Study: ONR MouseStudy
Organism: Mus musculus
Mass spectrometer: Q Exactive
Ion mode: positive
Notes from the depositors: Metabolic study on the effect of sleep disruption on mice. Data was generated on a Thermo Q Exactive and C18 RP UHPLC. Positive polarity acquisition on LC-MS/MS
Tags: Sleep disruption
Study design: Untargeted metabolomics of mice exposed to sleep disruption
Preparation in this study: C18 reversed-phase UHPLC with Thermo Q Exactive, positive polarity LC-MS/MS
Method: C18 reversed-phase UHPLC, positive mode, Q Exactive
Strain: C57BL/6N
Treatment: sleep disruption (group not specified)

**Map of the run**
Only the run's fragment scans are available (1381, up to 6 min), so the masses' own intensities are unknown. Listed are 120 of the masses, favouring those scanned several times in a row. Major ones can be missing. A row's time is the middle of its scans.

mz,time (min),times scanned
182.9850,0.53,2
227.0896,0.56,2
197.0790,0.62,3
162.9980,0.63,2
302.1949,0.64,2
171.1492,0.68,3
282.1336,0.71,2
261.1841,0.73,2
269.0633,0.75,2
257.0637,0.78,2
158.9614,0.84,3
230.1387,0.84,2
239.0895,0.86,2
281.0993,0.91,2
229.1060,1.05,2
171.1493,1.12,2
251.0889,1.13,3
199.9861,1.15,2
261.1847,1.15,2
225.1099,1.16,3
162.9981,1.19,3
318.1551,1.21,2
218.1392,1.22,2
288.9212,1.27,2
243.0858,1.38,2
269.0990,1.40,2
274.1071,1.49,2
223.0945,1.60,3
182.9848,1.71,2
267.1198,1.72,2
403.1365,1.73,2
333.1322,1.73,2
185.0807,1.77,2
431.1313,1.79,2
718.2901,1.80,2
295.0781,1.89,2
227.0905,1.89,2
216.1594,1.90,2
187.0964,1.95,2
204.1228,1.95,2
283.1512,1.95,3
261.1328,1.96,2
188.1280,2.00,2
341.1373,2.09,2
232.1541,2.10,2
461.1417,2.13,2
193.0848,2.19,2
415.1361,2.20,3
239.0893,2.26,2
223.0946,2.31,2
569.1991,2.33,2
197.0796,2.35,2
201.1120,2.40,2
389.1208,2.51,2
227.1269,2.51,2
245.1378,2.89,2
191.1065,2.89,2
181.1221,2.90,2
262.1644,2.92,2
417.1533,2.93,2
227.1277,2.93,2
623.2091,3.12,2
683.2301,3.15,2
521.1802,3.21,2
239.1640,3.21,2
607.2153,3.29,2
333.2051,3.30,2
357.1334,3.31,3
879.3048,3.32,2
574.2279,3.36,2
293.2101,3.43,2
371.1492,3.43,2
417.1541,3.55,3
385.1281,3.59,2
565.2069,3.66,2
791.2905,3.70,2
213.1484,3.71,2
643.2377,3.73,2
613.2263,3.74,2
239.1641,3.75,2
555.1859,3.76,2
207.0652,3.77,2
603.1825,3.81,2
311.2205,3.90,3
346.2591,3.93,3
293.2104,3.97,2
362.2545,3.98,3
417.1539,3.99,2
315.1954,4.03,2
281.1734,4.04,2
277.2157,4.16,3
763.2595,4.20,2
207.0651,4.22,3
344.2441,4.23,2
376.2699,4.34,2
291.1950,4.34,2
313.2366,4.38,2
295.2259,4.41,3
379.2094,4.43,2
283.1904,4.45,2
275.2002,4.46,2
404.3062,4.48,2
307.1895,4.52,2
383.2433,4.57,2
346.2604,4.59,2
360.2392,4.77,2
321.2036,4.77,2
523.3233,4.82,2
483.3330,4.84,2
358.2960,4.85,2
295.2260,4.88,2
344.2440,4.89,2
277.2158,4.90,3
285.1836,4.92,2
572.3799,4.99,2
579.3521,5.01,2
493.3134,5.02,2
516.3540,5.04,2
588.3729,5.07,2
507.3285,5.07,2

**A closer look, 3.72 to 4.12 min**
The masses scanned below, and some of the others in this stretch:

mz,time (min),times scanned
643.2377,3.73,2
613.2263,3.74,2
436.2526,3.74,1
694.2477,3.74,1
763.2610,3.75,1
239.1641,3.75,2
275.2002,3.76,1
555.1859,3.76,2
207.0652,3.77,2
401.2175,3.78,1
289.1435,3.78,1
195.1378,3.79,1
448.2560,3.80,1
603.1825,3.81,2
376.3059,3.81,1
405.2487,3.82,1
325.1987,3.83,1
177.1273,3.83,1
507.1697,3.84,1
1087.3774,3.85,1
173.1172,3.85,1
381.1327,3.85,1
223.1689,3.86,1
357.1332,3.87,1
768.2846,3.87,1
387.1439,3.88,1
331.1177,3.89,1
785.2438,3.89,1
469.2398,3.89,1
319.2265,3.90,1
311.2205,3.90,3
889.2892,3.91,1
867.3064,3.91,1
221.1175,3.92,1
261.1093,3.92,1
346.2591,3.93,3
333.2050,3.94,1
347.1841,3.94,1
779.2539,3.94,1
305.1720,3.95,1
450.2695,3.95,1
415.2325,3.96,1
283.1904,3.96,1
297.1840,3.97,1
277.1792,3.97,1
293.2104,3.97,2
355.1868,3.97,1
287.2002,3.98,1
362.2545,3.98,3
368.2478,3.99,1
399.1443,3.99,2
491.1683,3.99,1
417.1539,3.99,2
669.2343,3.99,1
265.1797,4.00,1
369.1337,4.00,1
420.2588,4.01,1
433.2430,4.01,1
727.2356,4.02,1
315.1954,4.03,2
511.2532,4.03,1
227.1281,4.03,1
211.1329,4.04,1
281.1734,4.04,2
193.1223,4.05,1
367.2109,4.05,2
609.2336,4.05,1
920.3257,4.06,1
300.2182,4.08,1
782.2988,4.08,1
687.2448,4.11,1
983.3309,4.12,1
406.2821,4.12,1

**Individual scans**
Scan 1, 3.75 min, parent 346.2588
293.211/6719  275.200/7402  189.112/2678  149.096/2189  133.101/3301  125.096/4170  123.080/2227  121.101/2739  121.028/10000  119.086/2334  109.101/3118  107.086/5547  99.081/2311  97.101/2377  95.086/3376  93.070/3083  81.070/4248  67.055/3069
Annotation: C18H36NO5+; most likely C18H32O5 as [M+NH4]+. No structure assigned. Estimated probability 0.91.
Annotated peaks:
67.055 = C5H7+
81.070 = C6H9+
93.070 = C7H9+
95.086 = C7H11+
97.101 = C7H13+
99.081 = C6H11O+
107.086 = C8H11+
109.101 = C8H13+
119.086 = C9H11+
121.028 = C7H5O2+
121.101 = C9H13+
123.080 = C8H11O+
125.096 = C8H13O+
133.101 = C10H13+
149.096 = C10H13O+
189.112 = C9H17O4+ (C9H19NO lost)
275.200 = C18H27O2+
293.211 = C18H29O3+ (2 H2O + NH3 lost)

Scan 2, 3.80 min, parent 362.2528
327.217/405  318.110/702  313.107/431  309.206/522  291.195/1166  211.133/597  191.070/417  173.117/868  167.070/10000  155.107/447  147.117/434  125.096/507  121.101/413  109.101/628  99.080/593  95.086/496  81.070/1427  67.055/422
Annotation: Best ion formula, uncertain: C18H36NO6+. This spectrum alone may not be enough to confirm it. Estimated probability 0.54.
Annotated peaks:
67.055 = C5H7+
81.070 = C6H9+
95.086 = C7H11+
99.080 = C6H11O+
109.101 = C8H13+
121.101 = C9H13+
125.096 = C8H13O+
147.117 = C11H15+
155.107 = C9H15O2+
167.070 = C9H11O3+
173.117 = C9H17O3+ (C9H19NO3 lost)
191.070 = C11H11O3+
291.195 = C18H27O3+
309.206 = C18H29O4+ (2 H2O + NH3 lost)
327.217 = C18H31O5+ (H2O + NH3 lost)
Structure candidates for C18H32O6 [M+NH4]+, most likely first:
delta14-10-PhytoF, CCC(O)C=CC1OC(C(O)CCCCCCCC(=O)O)CC1O, p=0.06
delta14-9-PhytoF, CCC(O)C=CC(O)C1CC(O)C(CCCCCCCC(=O)O)O1, p=0.03
FA 18:2+4O, CCC(O)C1CC(O)C(C=CC(O)CCCCCCCC(=O)O)O1, p=0.03
not listed, p=0.88

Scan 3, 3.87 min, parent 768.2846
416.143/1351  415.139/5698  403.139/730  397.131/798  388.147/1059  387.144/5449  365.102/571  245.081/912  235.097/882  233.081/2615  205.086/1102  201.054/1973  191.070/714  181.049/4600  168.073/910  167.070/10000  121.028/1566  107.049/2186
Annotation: Best ion formula, uncertain: C39H46NO15+. Estimated probability 0.57.
Annotated peaks:
107.049 = C7H7O+
121.028 = C7H5O2+
167.070 = C9H11O3+
181.049 = C9H9O4+
191.070 = C11H11O3+
201.054 = C12H9O3+
205.086 = C12H13O3+
233.081 = C13H13O4+
235.097 = C13H15O4+
245.081 = C14H13O4+
365.102 = C21H17O6+
387.144 = C21H23O7+
403.139 = C21H23O8+
415.139 = C22H23O8+

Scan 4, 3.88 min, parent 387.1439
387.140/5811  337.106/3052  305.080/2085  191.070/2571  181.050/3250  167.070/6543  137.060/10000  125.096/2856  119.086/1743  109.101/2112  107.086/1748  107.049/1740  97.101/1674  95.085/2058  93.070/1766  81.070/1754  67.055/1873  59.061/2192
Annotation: Ranked ion formulas (unconfirmed): C21H23O7+ 0.68. If C21H23O7+: fragments: 337.106 C20H17O5+, 305.080 C19H13O4+, 191.070 C11H11O3+, 181.050 C9H9O4+, 167.070 C9H11O3+, 137.060 C8H9O2+, 125.096 C8H13O+, 119.086 C9H11+, 109.101 C8H13+, 107.086 C8H11+, 107.049 C7H7O+, 97.101 C7H13+, 95.085 C7H11+, 93.070 C7H9+, 81.070 C6H9+, 67.055 C5H7+. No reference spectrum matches.

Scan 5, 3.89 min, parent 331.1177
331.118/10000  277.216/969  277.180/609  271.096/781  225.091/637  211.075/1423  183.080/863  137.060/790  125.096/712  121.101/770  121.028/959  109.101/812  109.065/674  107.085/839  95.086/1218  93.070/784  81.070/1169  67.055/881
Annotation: Best ion formula, uncertain: C18H19O6+. Estimated probability 0.58.
Annotated peaks:
67.055 = C5H7+
81.070 = C6H9+
93.070 = C7H9+
95.086 = C7H11+
107.085 = C8H11+
109.065 = C7H9O+
109.101 = C8H13+
121.028 = C7H5O2+
121.101 = C9H13+
125.096 = C8H13O+
137.060 = C8H9O2+ (C10H10O4 lost)
183.080 = C13H11O+ (C5H8O5 lost)
211.075 = C14H11O2+ (C4H8O4 lost)
225.091 = C15H13O2+ (C3H6O4 lost)
271.096 = C16H15O4+ (C2H4O2 lost)
331.118 = C18H19O6+ (precursor)

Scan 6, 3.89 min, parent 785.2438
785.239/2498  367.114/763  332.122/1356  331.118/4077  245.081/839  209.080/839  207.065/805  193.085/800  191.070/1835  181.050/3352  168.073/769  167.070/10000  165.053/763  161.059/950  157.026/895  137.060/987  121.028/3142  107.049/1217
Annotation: Formula: undetermined. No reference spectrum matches.

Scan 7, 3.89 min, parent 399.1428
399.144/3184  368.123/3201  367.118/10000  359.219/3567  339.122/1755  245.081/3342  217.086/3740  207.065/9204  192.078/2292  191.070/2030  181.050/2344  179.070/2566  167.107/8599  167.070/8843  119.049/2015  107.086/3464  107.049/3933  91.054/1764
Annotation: Ion formula C22H23O7+; adduct and structure open. Estimated probability 0.90.
Annotated peaks:
91.054 = C7H7+
107.049 = C7H7O+
107.086 = C8H11+
119.049 = C8H7O+
167.070 = C9H11O3+
167.107 = C10H15O2+
179.070 = C10H11O3+
181.050 = C9H9O4+
191.070 = C11H11O3+
192.078 = C11H12O3+•
207.065 = C11H11O4+ (C11H12O3 lost)
217.086 = C13H13O3+ (C9H10O4 lost)
245.081 = C14H13O4+ (C8H10O3 lost)
339.122 = C20H19O5+ (C2H4O2 lost)
367.118 = C21H19O6+ (CH4O lost)
399.144 = C22H23O7+ (precursor)

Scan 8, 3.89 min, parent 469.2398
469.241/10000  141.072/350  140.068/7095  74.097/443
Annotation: Best ion formula, uncertain: C22H38NaO9+. This ion alone may not settle the call.

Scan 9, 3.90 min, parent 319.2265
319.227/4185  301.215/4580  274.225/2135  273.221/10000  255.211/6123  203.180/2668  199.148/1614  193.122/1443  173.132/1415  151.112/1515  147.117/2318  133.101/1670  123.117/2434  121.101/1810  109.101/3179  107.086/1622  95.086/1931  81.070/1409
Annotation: Ion formula C20H31O3+; adduct and structure open. Estimated probability 1.00. Likely class: Prenol lipids.
Annotated peaks:
81.070 = C6H9+
95.086 = C7H11+
107.086 = C8H11+
109.101 = C8H13+
121.101 = C9H13+ (C11H18O3 lost)
123.117 = C9H15+ (C11H16O3 lost)
133.101 = C10H13+ (C10H18O3 lost)
147.117 = C11H15+ (C9H16O3 lost)
151.112 = C10H15O+ (C10H16O2 lost)
173.132 = C13H17+ (C7H14O3 lost)
193.122 = C12H17O2+ (C8H14O lost)
199.148 = C15H19+ (C5H12O3 lost)
203.180 = C15H23+ (C5H8O3 lost)
255.211 = C19H27+ (CH2O2 + H2O lost)
273.221 = C19H29O+ (CH2O2 lost)
301.215 = C20H29O2+ (H2O lost)
319.227 = C20H31O3+ (precursor)

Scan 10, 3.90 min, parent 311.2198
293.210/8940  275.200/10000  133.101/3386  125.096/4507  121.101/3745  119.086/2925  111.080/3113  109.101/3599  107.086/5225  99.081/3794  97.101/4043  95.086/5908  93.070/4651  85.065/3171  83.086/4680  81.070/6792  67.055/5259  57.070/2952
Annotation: Appears at about the same time as scan 1, and the two masses fit one molecule, C18H32O5, as [M+NH4]+ there and [M+H-H2O]+ here. So this ion is probably C18H31O4+.
Annotated peaks:
57.070 = C4H9+
67.055 = C5H7+
81.070 = C6H9+
83.086 = C6H11+
85.065 = C5H9O+
93.070 = C7H9+
95.086 = C7H11+
97.101 = C7H13+
99.081 = C6H11O+
107.086 = C8H11+
109.101 = C8H13+
111.080 = C7H11O+
119.086 = C9H11+ (C9H20O4 lost)
121.101 = C9H13+ (C9H18O4 lost)
125.096 = C8H13O+ (C10H18O3 lost)
133.101 = C10H13+ (C8H18O4 lost)
275.200 = C18H27O2+ (2 H2O lost)
293.210 = C18H29O3+ (H2O lost)

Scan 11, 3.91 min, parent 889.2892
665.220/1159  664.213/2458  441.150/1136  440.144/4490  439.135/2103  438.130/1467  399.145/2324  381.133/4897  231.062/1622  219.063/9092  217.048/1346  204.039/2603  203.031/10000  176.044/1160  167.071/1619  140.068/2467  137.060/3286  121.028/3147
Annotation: C44H50NaO18+; most likely C44H50O18 as [M+Na]+. No structure assigned. This ion alone may not settle the call. Estimated probability 0.78.
Annotated peaks:
121.028 = C7H5O2+
137.060 = C8H9O2+
167.071 = C9H11O3+
176.044 = C8H9NaO3+•
203.031 = C9H8NaO4+
204.039 = C9H9NaO4+•
217.048 = C10H10NaO4+
219.063 = C10H12NaO4+
231.062 = C11H12NaO4+

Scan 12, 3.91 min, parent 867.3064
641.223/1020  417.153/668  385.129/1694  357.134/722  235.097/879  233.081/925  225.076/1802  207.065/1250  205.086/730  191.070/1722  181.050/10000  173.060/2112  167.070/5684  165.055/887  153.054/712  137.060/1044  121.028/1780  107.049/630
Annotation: Elutes with scan 11, and the two masses fit one molecule, C44H50O18, as [M+Na]+ there and [M+H]+ here. So this ion is probably C44H51O18+.
Annotated peaks:
107.049 = C7H7O+
121.028 = C7H5O2+
137.060 = C8H9O2+
153.054 = C8H9O3+
165.055 = C9H9O3+
167.070 = C9H11O3+
173.060 = C11H9O2+
181.050 = C9H9O4+
191.070 = C11H11O3+
205.086 = C12H13O3+
207.065 = C11H11O4+
225.076 = C11H13O5+
233.081 = C13H13O4+
235.097 = C13H15O4+
357.134 = C20H21O6+
385.129 = C21H21O7+
417.153 = C22H25O8+
641.223 = C33H37O13+
Structure candidates for C44H50O18 [M+H]+, most likely first:
COc1cc(C(=O)C(CO)Oc2c(OC)cc(C3OCC4C(c5cc(OC)c(OC(CO)C(=O)c6cc(OC)c(O)c(OC)c6)c(OC)c5)OCC34)cc2OC)cc(OC)c1O (in silico), p=0.13
not listed, p=0.87

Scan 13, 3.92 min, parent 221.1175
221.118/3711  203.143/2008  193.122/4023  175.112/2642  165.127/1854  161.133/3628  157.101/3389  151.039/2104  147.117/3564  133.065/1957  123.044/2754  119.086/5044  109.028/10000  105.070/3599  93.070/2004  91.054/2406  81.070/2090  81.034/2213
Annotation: Ion formula C13H17O3+; adduct and structure open. Estimated probability 1.00.
Annotated peaks:
81.034 = C5H5O+ (C8H12O2 lost)
81.070 = C6H9+ (C7H8O3 lost)
91.054 = C7H7+ (C6H10O3 lost)
93.070 = C7H9+ (C6H8O3 lost)
105.070 = C8H9+ (C5H8O3 lost)
109.028 = C6H5O2+ (C7H12O lost)
119.086 = C9H11+ (C4H6O3 lost)
123.044 = C7H7O2+ (C6H10O lost)
133.065 = C9H9O+ (C4H8O2 lost)
147.117 = C11H15+ (C2H2O3 lost)
151.039 = C8H7O3+ (C5H10 lost)
157.101 = C12H13+ (CH2O2 + H2O lost)
165.127 = C11H17O+ (C2O2 lost)
175.112 = C12H15O+ (CH2O2 lost)
193.122 = C12H17O2+ (CO lost)
221.118 = C13H17O3+ (precursor)
Structure candidates for C13H18O4 [M+H-H2O]+, most likely first:
8-(5-formylfuran-2-yl)octanoic acid, O=Cc1ccc(CCCCCCCC(=O)O)o1, p=0.37
not listed, p=0.63

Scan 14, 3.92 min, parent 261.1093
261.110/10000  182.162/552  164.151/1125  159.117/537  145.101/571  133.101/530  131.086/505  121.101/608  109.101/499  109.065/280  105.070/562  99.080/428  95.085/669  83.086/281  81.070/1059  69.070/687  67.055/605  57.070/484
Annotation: Best ion formula, uncertain: C13H18NaO4+. This ion alone may not settle the call. Estimated probability 0.78.
Annotated peaks:
57.070 = C4H9+
67.055 = C5H7+ (C8H11NaO4 lost)
69.070 = C5H9+ (C8H9NaO4 lost)
81.070 = C6H9+ (C7H9NaO4 lost)
83.086 = C6H11+ (C7H7NaO4 lost)
95.085 = C7H11+ (C6H7NaO4 lost)
99.080 = C6H11O+ (C7H7NaO3 lost)
105.070 = C8H9+ (C5H9NaO4 lost)
109.065 = C7H9O+ (C6H9NaO3 lost)
109.101 = C8H13+ (C5H5NaO4 lost)
121.101 = C9H13+ (C4H5NaO4 lost)
131.086 = C10H11+ (C3H7NaO4 lost)
133.101 = C10H13+ (C3H5NaO4 lost)
145.101 = C11H13+ (C2H5NaO4 lost)
159.117 = C12H15+ (CH3NaO4 lost)
261.110 = C13H18NaO4+ (precursor)

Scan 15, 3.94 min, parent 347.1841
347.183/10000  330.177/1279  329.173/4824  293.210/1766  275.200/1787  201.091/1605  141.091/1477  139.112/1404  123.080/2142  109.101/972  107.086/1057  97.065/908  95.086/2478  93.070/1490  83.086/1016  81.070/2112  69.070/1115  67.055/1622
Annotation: Ion formula C20H27O5+; adduct and structure open. Estimated probability 0.92.
Annotated peaks:
67.055 = C5H7+
69.070 = C5H9+
81.070 = C6H9+
83.086 = C6H11+
93.070 = C7H9+
95.086 = C7H11+
97.065 = C6H9O+
107.086 = C8H11+
109.101 = C8H13+
123.080 = C8H11O+
139.112 = C9H15O+
141.091 = C8H13O2+
201.091 = C13H13O2+ (C7H14O3 lost)
275.200 = C18H27O2+ (C2O3 lost)
329.173 = C20H25O4+ (H2O lost)
347.183 = C20H27O5+ (precursor)

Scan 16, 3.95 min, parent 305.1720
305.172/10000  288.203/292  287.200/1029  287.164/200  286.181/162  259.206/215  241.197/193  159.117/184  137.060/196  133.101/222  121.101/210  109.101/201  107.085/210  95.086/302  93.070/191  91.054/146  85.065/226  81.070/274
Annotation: By mass alone: 133.101 C10H13+, 121.101 C9H13+, 109.101 C8H13+, 107.085 C8H11+, 95.086 C7H11+, 93.070 C7H9+, 91.054 C7H7+, 81.070 C6H9+. Formula: undetermined. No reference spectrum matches.

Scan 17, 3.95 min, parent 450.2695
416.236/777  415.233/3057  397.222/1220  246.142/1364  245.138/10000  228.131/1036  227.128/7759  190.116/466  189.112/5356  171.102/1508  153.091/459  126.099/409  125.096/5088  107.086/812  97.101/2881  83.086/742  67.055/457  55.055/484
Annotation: Best ion formula, uncertain: C21H40NO9+.
Annotated peaks:
55.055 = C4H7+
67.055 = C5H7+
83.086 = C6H11+
97.101 = C7H13+
107.086 = C8H11+
125.096 = C8H13O+
153.091 = C9H13O2+
171.102 = C9H15O3+
189.112 = C9H17O4+
227.128 = C12H19O4+
245.138 = C12H21O5+
397.222 = C21H33O7+ (2 H2O + NH3 lost)
415.233 = C21H35O8+ (H2O + NH3 lost)

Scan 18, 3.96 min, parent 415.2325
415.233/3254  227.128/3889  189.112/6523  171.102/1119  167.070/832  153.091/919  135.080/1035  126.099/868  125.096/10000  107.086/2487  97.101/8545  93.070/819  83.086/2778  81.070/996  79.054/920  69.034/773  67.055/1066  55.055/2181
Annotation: Ion formula C21H35O8+; adduct and structure open. Estimated probability 0.94.
Annotated peaks:
55.055 = C4H7+
67.055 = C5H7+
69.034 = C4H5O+
79.054 = C6H7+
81.070 = C6H9+
83.086 = C6H11+
93.070 = C7H9+
97.101 = C7H13+
107.086 = C8H11+
125.096 = C8H13O+
135.080 = C9H11O+
153.091 = C9H13O2+
167.070 = C9H11O3+
171.102 = C9H15O3+
189.112 = C9H17O4+
227.128 = C12H19O4+ (C9H16O4 lost)
415.233 = C21H35O8+ (precursor)

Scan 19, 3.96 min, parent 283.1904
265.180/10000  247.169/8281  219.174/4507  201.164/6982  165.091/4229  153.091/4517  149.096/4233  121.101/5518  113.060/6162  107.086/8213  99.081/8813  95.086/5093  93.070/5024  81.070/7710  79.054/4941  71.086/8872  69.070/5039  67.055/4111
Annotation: Ion formula C16H27O4+; adduct and structure open. Estimated probability 1.00.
Annotated peaks:
67.055 = C5H7+
69.070 = C5H9+
71.086 = C5H11+
79.054 = C6H7+
81.070 = C6H9+
93.070 = C7H9+ (C9H18O4 lost)
95.086 = C7H11+ (C9H16O4 lost)
99.081 = C6H11O+ (C10H16O3 lost)
107.086 = C8H11+ (C8H16O4 lost)
113.060 = C6H9O2+ (C10H18O2 lost)
121.101 = C9H13+ (C7H14O4 lost)
149.096 = C10H13O+ (C6H14O3 lost)
153.091 = C9H13O2+ (C7H14O2 lost)
165.091 = C10H13O2+ (C6H14O2 lost)
201.164 = C15H21+
219.174 = C15H23O+ (CH2O2 + H2O lost)
247.169 = C16H23O2+ (2 H2O lost)
265.180 = C16H25O3+ (H2O lost)

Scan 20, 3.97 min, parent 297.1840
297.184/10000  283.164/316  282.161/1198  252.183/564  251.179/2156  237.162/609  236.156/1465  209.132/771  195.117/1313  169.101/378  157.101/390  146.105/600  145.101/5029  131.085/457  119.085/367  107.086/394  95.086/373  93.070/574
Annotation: Ion formula C20H25O2+; adduct and structure open. Estimated probability 1.00. Likely class: Prenol lipids.
Annotated peaks:
93.070 = C7H9+
95.086 = C7H11+
107.086 = C8H11+ (C12H14O2 lost)
119.085 = C9H11+ (C11H14O2 lost)
131.085 = C10H11+ (C10H14O2 lost)
145.101 = C11H13+ (C9H12O2 lost)
157.101 = C12H13+ (C8H12O2 lost)
169.101 = C13H13+ (C7H12O2 lost)
195.117 = C15H15+ (C5H10O2 lost)
209.132 = C16H17+ (C4H8O2 lost)
236.156 = C18H20+•
251.179 = C19H23+ (CH2O2 lost)
282.161 = C19H22O2+•
297.184 = C20H25O2+ (precursor)

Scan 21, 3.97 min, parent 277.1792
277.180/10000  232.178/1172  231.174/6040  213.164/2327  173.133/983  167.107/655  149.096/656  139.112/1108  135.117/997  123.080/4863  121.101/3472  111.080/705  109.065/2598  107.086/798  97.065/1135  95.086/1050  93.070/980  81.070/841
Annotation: Ion formula C17H25O3+; adduct and structure open. Estimated probability 1.00.
Annotated peaks:
81.070 = C6H9+ (C11H16O3 lost)
93.070 = C7H9+ (C10H16O3 lost)
95.086 = C7H11+ (C10H14O3 lost)
97.065 = C6H9O+ (C11H16O2 lost)
107.086 = C8H11+ (C9H14O3 lost)
109.065 = C7H9O+ (C10H16O2 lost)
111.080 = C7H11O+ (C10H14O2 lost)
121.101 = C9H13+ (C8H12O3 lost)
123.080 = C8H11O+ (C9H14O2 lost)
135.117 = C10H15+ (C7H10O3 lost)
139.112 = C9H15O+ (C8H10O2 lost)
149.096 = C10H13O+ (C7H12O2 lost)
167.107 = C10H15O2+ (C7H10O lost)
173.133 = C13H17+ (C4H8O3 lost)
213.164 = C16H21+ (CH2O2 + H2O lost)
231.174 = C16H23O+ (CH2O2 lost)
277.180 = C17H25O3+ (precursor)

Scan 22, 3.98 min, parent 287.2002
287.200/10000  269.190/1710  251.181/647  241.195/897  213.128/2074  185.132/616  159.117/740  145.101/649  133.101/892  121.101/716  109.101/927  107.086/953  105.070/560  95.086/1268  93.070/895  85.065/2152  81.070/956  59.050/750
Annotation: Ion formula C19H27O2+; adduct and structure open. Estimated probability 1.00.
Annotated peaks:
59.050 = C3H7O+
81.070 = C6H9+
85.065 = C5H9O+
93.070 = C7H9+ (C12H18O2 lost)
95.086 = C7H11+ (C12H16O2 lost)
105.070 = C8H9+ (C11H18O2 lost)
107.086 = C8H11+ (C11H16O2 lost)
109.101 = C8H13+ (C11H14O2 lost)
121.101 = C9H13+ (C10H14O2 lost)
133.101 = C10H13+ (C9H14O2 lost)
145.101 = C11H13+ (C8H14O2 lost)
159.117 = C12H15+ (C7H12O2 lost)
185.132 = C14H17+ (C5H10O2 lost)
213.128 = C15H17O+ (C4H10O lost)
241.195 = C18H25+ (CH2O2 lost)
251.181 = C19H23+ (2 H2O lost)
269.190 = C19H25O+ (H2O lost)
287.200 = C19H27O2+ (precursor)

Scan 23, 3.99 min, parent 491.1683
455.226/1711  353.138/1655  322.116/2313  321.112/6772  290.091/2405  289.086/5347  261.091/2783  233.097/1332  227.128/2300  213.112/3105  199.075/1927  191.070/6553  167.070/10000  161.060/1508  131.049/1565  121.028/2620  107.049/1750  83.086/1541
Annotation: C28H27O8+; most likely C28H26O8 as [M+H]+. No structure assigned. Estimated probability 0.71. Likely class: 2-arylbenzofuran flavonoids.
Annotated peaks:
83.086 = C6H11+
107.049 = C7H7O+
121.028 = C7H5O2+
131.049 = C9H7O+
161.060 = C10H9O2+
167.070 = C9H11O3+
191.070 = C11H11O3+
199.075 = C13H11O2+
213.112 = C11H17O4+
227.128 = C12H19O4+
233.097 = C17H13O+
261.091 = C18H13O2+
289.086 = C19H13O3+
321.112 = C20H17O4+ (C8H10O4 lost)
353.138 = C21H21O5+ (C7H6O3 lost)

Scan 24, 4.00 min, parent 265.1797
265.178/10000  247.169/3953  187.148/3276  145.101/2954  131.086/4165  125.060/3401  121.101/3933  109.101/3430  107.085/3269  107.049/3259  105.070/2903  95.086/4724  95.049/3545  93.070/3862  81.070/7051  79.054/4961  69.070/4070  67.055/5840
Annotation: Ion formula C16H25O3+; adduct and structure open. Estimated probability 1.00.
Annotated peaks:
67.055 = C5H7+ (C11H18O3 lost)
69.070 = C5H9+ (C11H16O3 lost)
79.054 = C6H7+ (C10H18O3 lost)
81.070 = C6H9+ (C10H16O3 lost)
93.070 = C7H9+ (C9H16O3 lost)
95.049 = C6H7O+ (C10H18O2 lost)
95.086 = C7H11+ (C9H14O3 lost)
105.070 = C8H9+ (C8H16O3 lost)
107.049 = C7H7O+ (C9H18O2 lost)
107.085 = C8H11+ (C8H14O3 lost)
109.101 = C8H13+ (C8H12O3 lost)
121.101 = C9H13+ (C7H12O3 lost)
125.060 = C7H9O2+ (C9H16O lost)
131.086 = C10H11+ (C6H14O3 lost)
145.101 = C11H13+ (C5H12O3 lost)
187.148 = C14H19+ (C2H6O3 lost)
247.169 = C16H23O2+ (H2O lost)
265.178 = C16H25O3+ (precursor)

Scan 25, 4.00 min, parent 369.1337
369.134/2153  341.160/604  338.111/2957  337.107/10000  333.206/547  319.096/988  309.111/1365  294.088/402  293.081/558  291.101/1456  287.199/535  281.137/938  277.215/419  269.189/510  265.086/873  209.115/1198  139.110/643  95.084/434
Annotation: Ion formula C21H21O6+; adduct and structure open. Estimated probability 0.99.
Annotated peaks:
265.086 = C17H13O3+ (C4H8O3 lost)
291.101 = C19H15O3+ (C2H6O3 lost)
293.081 = C18H13O4+ (C3H8O2 lost)
309.111 = C19H17O4+ (C2H4O2 lost)
319.096 = C20H15O4+
337.107 = C20H17O5+ (CH4O lost)
369.134 = C21H21O6+ (precursor)

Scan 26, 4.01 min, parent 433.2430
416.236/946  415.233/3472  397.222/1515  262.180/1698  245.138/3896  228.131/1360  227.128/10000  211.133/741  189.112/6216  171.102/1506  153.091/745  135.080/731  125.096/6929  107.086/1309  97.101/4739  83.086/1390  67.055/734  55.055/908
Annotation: Best ion formula, uncertain: C21H37O9+.
Annotated peaks:
55.055 = C4H7+
67.055 = C5H7+
83.086 = C6H11+
97.101 = C7H13+
107.086 = C8H11+
125.096 = C8H13O+
135.080 = C9H11O+
153.091 = C9H13O2+
171.102 = C9H15O3+
189.112 = C9H17O4+
211.133 = C12H19O3+
227.128 = C12H19O4+
245.138 = C12H21O5+ (C9H16O4 lost)
397.222 = C21H33O7+ (2 H2O lost)
415.233 = C21H35O8+ (H2O lost)

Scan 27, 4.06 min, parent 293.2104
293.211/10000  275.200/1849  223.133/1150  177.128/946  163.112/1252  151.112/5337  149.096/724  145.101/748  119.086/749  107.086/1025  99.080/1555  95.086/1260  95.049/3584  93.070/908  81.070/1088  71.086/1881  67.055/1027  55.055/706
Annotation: This mass peaks at the same time as that of scan 1, and the two masses fit one molecule, C18H32O5, as [M+NH4]+ there and [M+H-2H2O]+ here. So this ion is probably C18H29O3+.
Annotated peaks:
55.055 = C4H7+
67.055 = C5H7+
71.086 = C5H11+
81.070 = C6H9+
93.070 = C7H9+
95.049 = C6H7O+ (C12H22O2 lost)
95.086 = C7H11+ (C11H18O3 lost)
99.080 = C6H11O+ (C12H18O2 lost)
107.086 = C8H11+ (C10H18O3 lost)
119.086 = C9H11+ (C9H18O3 lost)
145.101 = C11H13+ (C7H16O3 lost)
149.096 = C10H13O+ (C8H16O2 lost)
151.112 = C10H15O+ (C8H14O2 lost)
163.112 = C11H15O+ (C7H14O2 lost)
177.128 = C12H17O+ (C6H12O2 lost)
223.133 = C13H19O3+ (C5H10 lost)
275.200 = C18H27O2+ (H2O lost)
293.211 = C18H29O3+ (precursor)

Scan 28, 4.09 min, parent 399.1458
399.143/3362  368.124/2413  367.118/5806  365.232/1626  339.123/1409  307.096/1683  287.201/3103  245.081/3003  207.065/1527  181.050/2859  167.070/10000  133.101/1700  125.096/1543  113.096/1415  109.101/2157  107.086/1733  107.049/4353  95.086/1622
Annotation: Ion formula C22H23O7+; adduct and structure open. Estimated probability 0.90.
Annotated peaks:
95.086 = C7H11+
107.049 = C7H7O+
107.086 = C8H11+
109.101 = C8H13+
113.096 = C7H13O+
125.096 = C8H13O+
133.101 = C10H13+
167.070 = C9H11O3+
181.050 = C9H9O4+
207.065 = C11H11O4+ (C11H12O3 lost)
245.081 = C14H13O4+ (C8H10O3 lost)
307.096 = C19H15O4+ (C3H8O3 lost)
339.123 = C20H19O5+ (C2H4O2 lost)
367.118 = C21H19O6+ (CH4O lost)
399.143 = C22H23O7+ (precursor)

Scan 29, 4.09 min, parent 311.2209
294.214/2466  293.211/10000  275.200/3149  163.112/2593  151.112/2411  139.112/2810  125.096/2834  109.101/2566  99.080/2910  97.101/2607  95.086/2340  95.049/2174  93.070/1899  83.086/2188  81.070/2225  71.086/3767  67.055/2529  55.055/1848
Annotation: This mass peaks at the same time as that of scan 1, and together they fit one molecule, C18H32O5, as [M+NH4]+ there and [M+H-H2O]+ here. The ion is then C18H31O4+.
Annotated peaks:
55.055 = C4H7+
67.055 = C5H7+
71.086 = C5H11+
81.070 = C6H9+
83.086 = C6H11+
93.070 = C7H9+
95.049 = C6H7O+
95.086 = C7H11+
97.101 = C7H13+
99.080 = C6H11O+
109.101 = C8H13+
125.096 = C8H13O+ (C10H18O3 lost)
139.112 = C9H15O+ (C9H16O3 lost)
151.112 = C10H15O+ (C8H16O3 lost)
163.112 = C11H15O+ (C7H16O3 lost)
275.200 = C18H27O2+ (2 H2O lost)
293.211 = C18H29O3+ (H2O lost)

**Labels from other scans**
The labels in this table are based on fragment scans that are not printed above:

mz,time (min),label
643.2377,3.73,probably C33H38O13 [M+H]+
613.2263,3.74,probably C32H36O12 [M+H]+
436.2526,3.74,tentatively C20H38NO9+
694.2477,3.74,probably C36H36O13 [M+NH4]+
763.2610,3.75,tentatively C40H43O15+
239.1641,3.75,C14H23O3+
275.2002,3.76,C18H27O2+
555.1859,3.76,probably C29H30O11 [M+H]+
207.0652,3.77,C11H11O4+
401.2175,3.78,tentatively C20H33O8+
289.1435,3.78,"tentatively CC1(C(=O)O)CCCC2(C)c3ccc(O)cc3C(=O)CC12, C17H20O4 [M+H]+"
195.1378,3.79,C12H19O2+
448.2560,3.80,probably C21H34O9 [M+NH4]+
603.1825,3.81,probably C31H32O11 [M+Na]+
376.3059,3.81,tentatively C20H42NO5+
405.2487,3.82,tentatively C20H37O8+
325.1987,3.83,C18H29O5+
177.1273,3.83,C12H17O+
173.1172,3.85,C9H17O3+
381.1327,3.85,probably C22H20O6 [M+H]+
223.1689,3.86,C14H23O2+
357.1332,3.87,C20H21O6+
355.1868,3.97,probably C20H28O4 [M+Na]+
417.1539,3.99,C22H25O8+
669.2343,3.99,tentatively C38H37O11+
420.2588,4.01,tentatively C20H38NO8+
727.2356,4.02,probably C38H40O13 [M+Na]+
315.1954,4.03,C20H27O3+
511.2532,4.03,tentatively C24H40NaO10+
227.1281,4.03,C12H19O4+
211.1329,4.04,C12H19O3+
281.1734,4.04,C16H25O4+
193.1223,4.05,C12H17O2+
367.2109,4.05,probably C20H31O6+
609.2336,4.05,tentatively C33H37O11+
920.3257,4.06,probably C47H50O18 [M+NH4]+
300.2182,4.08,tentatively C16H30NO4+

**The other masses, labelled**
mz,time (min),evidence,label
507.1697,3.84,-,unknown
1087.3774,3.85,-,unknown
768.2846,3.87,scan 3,tentatively C39H46NO15+
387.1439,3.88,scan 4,unknown
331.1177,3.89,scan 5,tentatively C18H19O6+
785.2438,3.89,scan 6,unknown
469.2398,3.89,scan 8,tentatively C22H38NaO9+
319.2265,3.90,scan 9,C20H31O3+
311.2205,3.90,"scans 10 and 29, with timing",probably [M+H-H2O]+ of the molecule that gives 346.2591 (C18H32O5)
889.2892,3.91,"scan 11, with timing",probably [M+Na]+ of the molecule that gives 867.3064 (C44H50O18)
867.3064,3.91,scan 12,probably C44H50O18 [M+H]+
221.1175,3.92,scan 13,C13H17O3+
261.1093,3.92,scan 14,tentatively C13H18NaO4+
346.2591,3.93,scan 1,probably C18H32O5 [M+NH4]+
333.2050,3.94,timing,probably [M+H]+ of the molecule that gives 355.1868 (C20H28O4)
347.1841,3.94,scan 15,C20H27O5+
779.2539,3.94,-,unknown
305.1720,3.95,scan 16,unknown
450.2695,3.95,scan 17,tentatively C21H40NO9+
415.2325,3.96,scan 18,C21H35O8+
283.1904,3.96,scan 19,C16H27O4+
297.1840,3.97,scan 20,C20H25O2+
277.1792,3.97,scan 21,C17H25O3+
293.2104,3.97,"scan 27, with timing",probably [M+H-2H2O]+ of the molecule that gives 346.2591 (C18H32O5)
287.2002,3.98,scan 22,C19H27O2+
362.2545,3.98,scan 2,tentatively C18H36NO6+
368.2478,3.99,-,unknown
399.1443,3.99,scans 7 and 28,C22H23O7+
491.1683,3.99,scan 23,probably C28H26O8 [M+H]+
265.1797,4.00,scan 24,C16H25O3+
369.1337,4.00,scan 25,C21H21O6+
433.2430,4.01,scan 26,tentatively C21H37O9+
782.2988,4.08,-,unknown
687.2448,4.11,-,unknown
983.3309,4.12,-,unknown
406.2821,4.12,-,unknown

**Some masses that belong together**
- At 3.91 min, 2 masses probably come from one molecule, C44H50O18: 867.3064 [M+H]+ and 889.2892 [M+Na]+.
- At 3.93 min, 3 masses probably come from one molecule, C18H32O5: 346.2591 [M+NH4]+, 311.2205 [M+H-H2O]+ and 293.2104 [M+H-2H2O]+.
- At 3.97 min, 2 masses probably come from one molecule, C20H28O4: 355.1868 [M+Na]+ and 333.2050 [M+H]+.